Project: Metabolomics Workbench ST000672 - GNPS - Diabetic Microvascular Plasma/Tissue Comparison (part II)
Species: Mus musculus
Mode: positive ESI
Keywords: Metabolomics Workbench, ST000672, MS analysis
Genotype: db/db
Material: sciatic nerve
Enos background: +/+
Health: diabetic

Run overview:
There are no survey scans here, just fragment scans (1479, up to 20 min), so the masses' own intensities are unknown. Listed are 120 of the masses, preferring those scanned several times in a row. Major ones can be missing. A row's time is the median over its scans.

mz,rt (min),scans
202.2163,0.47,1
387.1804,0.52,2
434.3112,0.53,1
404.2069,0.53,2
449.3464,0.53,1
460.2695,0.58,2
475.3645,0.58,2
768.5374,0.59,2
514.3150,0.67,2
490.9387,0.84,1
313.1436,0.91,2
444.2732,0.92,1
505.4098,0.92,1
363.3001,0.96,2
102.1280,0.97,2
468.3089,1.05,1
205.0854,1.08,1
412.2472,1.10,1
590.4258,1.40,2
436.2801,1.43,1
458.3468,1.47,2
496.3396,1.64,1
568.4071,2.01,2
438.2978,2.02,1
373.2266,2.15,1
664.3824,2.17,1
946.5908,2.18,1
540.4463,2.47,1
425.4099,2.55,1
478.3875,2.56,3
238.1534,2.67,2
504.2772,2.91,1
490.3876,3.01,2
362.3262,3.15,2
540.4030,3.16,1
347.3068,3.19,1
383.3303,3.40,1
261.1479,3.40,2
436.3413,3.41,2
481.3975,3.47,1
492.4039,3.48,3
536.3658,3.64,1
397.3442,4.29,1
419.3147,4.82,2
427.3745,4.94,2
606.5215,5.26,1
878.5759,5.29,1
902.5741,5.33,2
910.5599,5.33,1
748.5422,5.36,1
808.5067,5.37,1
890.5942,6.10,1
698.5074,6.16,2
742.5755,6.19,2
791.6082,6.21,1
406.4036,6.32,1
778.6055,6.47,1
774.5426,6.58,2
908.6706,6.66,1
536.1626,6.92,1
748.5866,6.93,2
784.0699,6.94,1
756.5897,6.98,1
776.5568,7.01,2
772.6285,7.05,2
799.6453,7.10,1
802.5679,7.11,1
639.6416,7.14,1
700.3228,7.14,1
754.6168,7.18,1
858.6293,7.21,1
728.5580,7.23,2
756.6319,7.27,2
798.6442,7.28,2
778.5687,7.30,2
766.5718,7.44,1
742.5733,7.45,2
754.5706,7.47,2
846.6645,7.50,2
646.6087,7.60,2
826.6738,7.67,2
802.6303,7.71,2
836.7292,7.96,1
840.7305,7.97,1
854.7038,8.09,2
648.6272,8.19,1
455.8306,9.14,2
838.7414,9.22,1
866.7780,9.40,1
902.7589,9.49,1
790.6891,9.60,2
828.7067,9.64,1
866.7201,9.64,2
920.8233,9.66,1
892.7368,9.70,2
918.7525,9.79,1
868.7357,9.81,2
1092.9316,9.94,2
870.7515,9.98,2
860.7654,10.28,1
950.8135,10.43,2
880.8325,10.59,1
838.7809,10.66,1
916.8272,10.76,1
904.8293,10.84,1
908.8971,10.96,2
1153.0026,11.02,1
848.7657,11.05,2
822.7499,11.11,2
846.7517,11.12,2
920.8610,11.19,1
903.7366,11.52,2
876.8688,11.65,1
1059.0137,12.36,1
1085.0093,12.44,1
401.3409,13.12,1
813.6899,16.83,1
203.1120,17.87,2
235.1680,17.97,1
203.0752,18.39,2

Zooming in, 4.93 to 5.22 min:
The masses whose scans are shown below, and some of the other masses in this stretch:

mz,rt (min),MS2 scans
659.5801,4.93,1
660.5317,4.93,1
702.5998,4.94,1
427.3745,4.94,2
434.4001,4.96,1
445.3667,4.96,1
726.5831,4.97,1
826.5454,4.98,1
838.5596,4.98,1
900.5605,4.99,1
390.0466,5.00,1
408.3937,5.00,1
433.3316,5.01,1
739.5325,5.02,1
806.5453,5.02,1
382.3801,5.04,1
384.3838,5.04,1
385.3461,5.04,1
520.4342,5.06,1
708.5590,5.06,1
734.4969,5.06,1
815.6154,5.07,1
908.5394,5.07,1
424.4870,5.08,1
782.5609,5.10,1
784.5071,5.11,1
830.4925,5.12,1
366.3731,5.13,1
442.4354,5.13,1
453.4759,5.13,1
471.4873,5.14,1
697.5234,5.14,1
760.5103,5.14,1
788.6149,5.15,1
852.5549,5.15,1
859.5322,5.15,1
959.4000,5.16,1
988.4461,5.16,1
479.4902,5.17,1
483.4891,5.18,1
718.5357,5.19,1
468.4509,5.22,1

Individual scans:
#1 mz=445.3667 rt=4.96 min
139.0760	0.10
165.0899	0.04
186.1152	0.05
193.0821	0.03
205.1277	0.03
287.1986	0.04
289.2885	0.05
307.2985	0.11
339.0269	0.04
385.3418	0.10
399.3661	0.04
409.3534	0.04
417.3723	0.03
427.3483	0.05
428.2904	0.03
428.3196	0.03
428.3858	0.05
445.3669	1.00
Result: Ion formula probably C29H49O3+. This scan alone may not settle the call.

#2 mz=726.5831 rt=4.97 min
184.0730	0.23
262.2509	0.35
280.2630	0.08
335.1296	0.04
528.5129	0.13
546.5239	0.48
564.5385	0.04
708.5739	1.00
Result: Likely formula C42H79NO8 ([M+H]+, ion C42H80NO8+). Estimated probability 0.98. Likely class: Sphingolipids.
Annotated peaks:
  280.2630 C18H34NO+
  528.5129 C36H66NO+
  546.5239 C36H68NO2+
  564.5385 C36H70NO3+
  708.5739 C42H78NO7+ (H2O lost)

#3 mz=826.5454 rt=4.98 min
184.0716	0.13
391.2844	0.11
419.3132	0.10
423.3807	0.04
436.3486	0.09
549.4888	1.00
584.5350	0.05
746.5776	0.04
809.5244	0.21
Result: phosphatidylinositol; PI 32:1; C41H77O13P; [M+NH4]+.
Annotated peaks:
  391.2844 C24H39O4+
  549.4888 C35H65O4+
  746.5776 C41H80NO10+ (HPO3 lost)
  809.5244 C41H78O13P+ (NH3 lost)

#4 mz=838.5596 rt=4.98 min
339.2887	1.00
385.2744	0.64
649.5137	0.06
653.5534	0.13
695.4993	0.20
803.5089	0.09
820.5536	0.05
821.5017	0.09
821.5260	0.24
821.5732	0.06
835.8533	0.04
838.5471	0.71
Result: Ion formula probably C46H81NO10P+.
Annotated peaks:
  339.2887 C21H39O3+
  695.4993 C40H72O7P+
  820.5536 C46H79NO9P+ (H2O lost)

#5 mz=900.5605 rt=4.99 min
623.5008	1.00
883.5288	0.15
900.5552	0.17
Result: Likely formula C47H79O13P ([M+NH4]+, ion C47H83NO13P+). Estimated probability 0.90. Likely class: Glycerophospholipids.
Annotated peaks:
  883.5288 C47H80O13P+ (NH3 lost)
  900.5552 C47H83NO13P+ (precursor)

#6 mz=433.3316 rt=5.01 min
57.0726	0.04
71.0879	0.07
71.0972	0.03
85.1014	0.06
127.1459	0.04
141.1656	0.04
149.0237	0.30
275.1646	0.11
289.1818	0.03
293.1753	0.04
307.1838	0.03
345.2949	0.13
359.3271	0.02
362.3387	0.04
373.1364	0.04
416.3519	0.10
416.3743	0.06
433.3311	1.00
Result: Likely formula C27H44O4 ([M+H]+, ion C27H45O4+).

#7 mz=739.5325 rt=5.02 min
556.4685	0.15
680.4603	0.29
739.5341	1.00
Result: Likely the lipid SM 34:2;O3 (C39H77N2O7P, [M+Na]+). Estimated probability 0.89.
Annotated peaks:
  680.4603 C36H68NNaO7P+ (C3H9N lost)
  739.5341 C39H77N2NaO7P+ (precursor)

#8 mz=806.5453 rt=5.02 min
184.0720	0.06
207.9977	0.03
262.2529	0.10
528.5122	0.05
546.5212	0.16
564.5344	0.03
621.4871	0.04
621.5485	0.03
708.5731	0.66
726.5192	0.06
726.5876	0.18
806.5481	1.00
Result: Ion formula C42H80NO11S+; adduct and structure open.

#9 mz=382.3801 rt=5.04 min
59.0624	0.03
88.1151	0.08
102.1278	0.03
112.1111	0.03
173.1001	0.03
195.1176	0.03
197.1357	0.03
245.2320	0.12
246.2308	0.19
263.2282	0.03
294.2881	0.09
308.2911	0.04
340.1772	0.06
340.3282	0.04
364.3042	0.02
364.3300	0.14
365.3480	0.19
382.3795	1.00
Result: Ion formula probably C23H48N3O+. This scan alone may not settle the call.

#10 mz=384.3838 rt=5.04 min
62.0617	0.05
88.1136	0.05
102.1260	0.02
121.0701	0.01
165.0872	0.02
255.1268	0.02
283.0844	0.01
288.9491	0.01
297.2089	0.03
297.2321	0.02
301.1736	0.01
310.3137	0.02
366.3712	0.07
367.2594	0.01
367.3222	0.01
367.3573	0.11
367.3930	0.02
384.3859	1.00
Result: Likely formula C24H49NO2 ([M+H]+, ion C24H50NO2+).

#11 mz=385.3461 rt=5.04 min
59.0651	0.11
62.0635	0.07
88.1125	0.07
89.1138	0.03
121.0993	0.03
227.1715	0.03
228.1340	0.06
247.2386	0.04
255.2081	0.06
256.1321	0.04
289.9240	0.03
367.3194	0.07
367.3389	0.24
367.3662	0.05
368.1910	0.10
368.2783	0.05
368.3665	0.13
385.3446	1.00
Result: Likely formula C27H44O ([M+H]+, ion C27H45O+).

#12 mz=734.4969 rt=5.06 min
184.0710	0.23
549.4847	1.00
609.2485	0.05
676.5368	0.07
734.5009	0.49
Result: [M+H]+ of PS 32:1, C38H72NO10P (rule-based lipid annotation).
Annotated peaks:
  549.4847 C35H65O4+
  734.5009 C38H73NO10P+ (precursor)

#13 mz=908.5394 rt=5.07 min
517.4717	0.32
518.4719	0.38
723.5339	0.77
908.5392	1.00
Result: Level 3: PS 46:12 | C52H78NO10P | [M+H]+.

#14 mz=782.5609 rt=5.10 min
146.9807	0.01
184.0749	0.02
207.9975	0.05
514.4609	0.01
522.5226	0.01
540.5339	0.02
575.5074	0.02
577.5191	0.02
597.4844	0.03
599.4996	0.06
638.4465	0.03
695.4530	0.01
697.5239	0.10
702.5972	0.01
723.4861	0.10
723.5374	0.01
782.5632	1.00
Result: Ion formula probably C42H82NNaO8P+. This scan alone may not settle the call.

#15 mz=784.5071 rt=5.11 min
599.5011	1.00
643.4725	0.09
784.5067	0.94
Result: PS 36:4, C42H74NO10P, [M+H]+; phosphatidylserine by its class-specific fragments.
Annotated peaks:
  599.5011 C39H67O4+
  643.4725 C36H68O7P+
  784.5067 C42H75NO10P+ (precursor)

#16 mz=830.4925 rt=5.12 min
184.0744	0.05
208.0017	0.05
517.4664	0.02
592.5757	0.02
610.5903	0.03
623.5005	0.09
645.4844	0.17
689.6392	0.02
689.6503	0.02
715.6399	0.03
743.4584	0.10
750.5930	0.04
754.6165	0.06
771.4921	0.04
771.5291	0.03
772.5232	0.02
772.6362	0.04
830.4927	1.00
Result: Ion formula probably C44H74NNaO10P+.

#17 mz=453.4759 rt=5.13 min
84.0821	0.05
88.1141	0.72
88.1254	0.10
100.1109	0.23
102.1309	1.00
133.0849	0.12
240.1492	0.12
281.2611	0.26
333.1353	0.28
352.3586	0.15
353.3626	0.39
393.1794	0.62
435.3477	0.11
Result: Ion formula probably C29H61N2O+. This scan alone may not settle the call.

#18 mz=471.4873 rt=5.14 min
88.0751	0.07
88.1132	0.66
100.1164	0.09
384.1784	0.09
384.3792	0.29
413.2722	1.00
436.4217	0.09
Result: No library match. No confident formula. Low-mass fragments fit 88.1132 C5H14N+, 88.0751 C4H10NO+.

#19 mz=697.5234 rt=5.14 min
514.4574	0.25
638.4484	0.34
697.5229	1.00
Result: [M+Na]+ of SM 32:1;O2, C37H75N2O6P. Estimated probability 0.97.
Annotated peaks:
  638.4484 C34H66NNaO6P+ (C3H9N lost)
  697.5229 C37H75N2NaO6P+ (precursor)

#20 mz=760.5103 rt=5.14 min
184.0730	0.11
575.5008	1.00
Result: Likely the lipid PS 34:2 (C40H74NO10P, [M+H]+). Estimated probability 0.87.
Annotated peaks:
  184.0730 C5H15NO4P+
  575.5008 C37H67O4+

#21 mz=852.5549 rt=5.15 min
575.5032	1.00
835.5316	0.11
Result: Likely formula C43H79O13P ([M+NH4]+, ion C43H83NO13P+). Estimated probability 0.97. Likely class: Glycerophospholipids.
Annotated peaks:
  575.5032 C37H67O4+
  835.5316 C43H80O13P+ (NH3 lost)

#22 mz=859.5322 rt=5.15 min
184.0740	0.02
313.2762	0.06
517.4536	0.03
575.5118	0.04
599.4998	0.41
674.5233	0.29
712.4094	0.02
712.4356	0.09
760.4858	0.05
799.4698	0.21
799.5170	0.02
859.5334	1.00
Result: Likely formula C45H79O13P ([M+H]+, ion C45H80O13P+). Estimated probability 0.73.
Annotated peaks:
  313.2762 C19H37O3+
  760.4858 C40H73O11P+•
  799.5170 C43H76O11P+ (C2H4O2 lost)
  859.5334 C45H80O13P+ (precursor)

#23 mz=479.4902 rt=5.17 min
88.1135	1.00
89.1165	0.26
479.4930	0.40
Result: Ion formula C31H63N2O+; adduct and structure open. This scan alone may not settle the call.

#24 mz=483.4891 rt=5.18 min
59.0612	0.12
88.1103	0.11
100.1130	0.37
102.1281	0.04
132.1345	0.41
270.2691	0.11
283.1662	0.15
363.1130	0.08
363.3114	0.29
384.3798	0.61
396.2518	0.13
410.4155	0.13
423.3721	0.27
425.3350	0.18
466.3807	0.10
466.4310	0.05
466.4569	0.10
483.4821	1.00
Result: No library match. No confident formula. Low-mass fragments fit 102.1281 C6H16N+, 100.1130 C6H14N+, 59.0612 C2H7N2+.

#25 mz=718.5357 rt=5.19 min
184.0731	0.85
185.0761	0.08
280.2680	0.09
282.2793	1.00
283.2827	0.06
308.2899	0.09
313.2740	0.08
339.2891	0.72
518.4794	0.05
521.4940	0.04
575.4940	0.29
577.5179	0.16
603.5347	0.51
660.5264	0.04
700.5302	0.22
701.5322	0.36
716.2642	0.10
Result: Ion formula C39H77NO8P+; adduct and structure open. Estimated probability 0.97. Likely class: Glycerophospholipids.
Annotated peaks:
  184.0731 C5H15NO4P+
  282.2793 C18H36NO+
  313.2740 C19H37O3+
  339.2891 C21H39O3+
  518.4794 C30H64NO5+
  521.4940 C34H65O3+
  577.5179 C37H69O4+
  700.5302 C39H75NO7P+ (H2O lost)

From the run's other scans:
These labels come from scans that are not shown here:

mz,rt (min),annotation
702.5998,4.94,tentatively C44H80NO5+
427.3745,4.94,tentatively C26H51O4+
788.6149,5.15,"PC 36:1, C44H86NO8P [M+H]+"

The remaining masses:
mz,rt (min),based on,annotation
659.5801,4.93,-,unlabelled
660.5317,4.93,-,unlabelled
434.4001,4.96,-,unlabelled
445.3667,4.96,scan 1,tentatively C29H49O3+
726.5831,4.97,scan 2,probably C42H79NO8 [M+H]+
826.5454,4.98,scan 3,"PI 32:1, C41H77O13P [M+NH4]+"
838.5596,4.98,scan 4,tentatively C46H81NO10P+
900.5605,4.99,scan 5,probably C47H79O13P [M+NH4]+
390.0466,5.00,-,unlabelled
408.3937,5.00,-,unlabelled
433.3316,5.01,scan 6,probably C27H44O4 [M+H]+
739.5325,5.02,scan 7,"likely SM 34:2;O3, C39H77N2O7P [M+Na]+"
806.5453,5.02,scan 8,probably C42H80NO11S+
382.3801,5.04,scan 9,tentatively C23H48N3O+
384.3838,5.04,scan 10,probably C24H49NO2 [M+H]+
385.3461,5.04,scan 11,probably C27H44O [M+H]+
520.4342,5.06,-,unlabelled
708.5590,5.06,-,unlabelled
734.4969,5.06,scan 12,"PS 32:1, C38H72NO10P [M+H]+"
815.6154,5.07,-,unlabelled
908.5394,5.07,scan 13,"PS 46:12, C52H78NO10P [M+H]+"
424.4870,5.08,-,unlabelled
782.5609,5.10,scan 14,tentatively C42H82NNaO8P+
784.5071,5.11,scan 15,"PS 36:4, C42H74NO10P [M+H]+"
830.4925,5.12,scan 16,tentatively C44H74NNaO10P+
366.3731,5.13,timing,probably [M+H-H2O]+ of the molecule that gives 384.3838 (C24H49NO2)
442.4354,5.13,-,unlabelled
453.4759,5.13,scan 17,tentatively C29H61N2O+
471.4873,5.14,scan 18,unlabelled
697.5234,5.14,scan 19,"SM 32:1;O2, C37H75N2O6P [M+Na]+"
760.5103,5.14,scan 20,"likely PS 34:2, C40H74NO10P [M+H]+"
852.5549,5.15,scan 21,probably C43H79O13P [M+NH4]+
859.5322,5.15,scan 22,probably C45H79O13P [M+H]+
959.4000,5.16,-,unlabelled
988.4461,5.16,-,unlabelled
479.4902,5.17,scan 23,probably C31H63N2O+
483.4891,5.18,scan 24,unlabelled
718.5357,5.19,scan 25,C39H77NO8P+
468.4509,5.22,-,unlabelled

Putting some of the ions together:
- At 5.04 min, 2 masses probably come from one molecule, C24H49NO2: 384.3838 [M+H]+ and 366.3731 [M+H-H2O]+.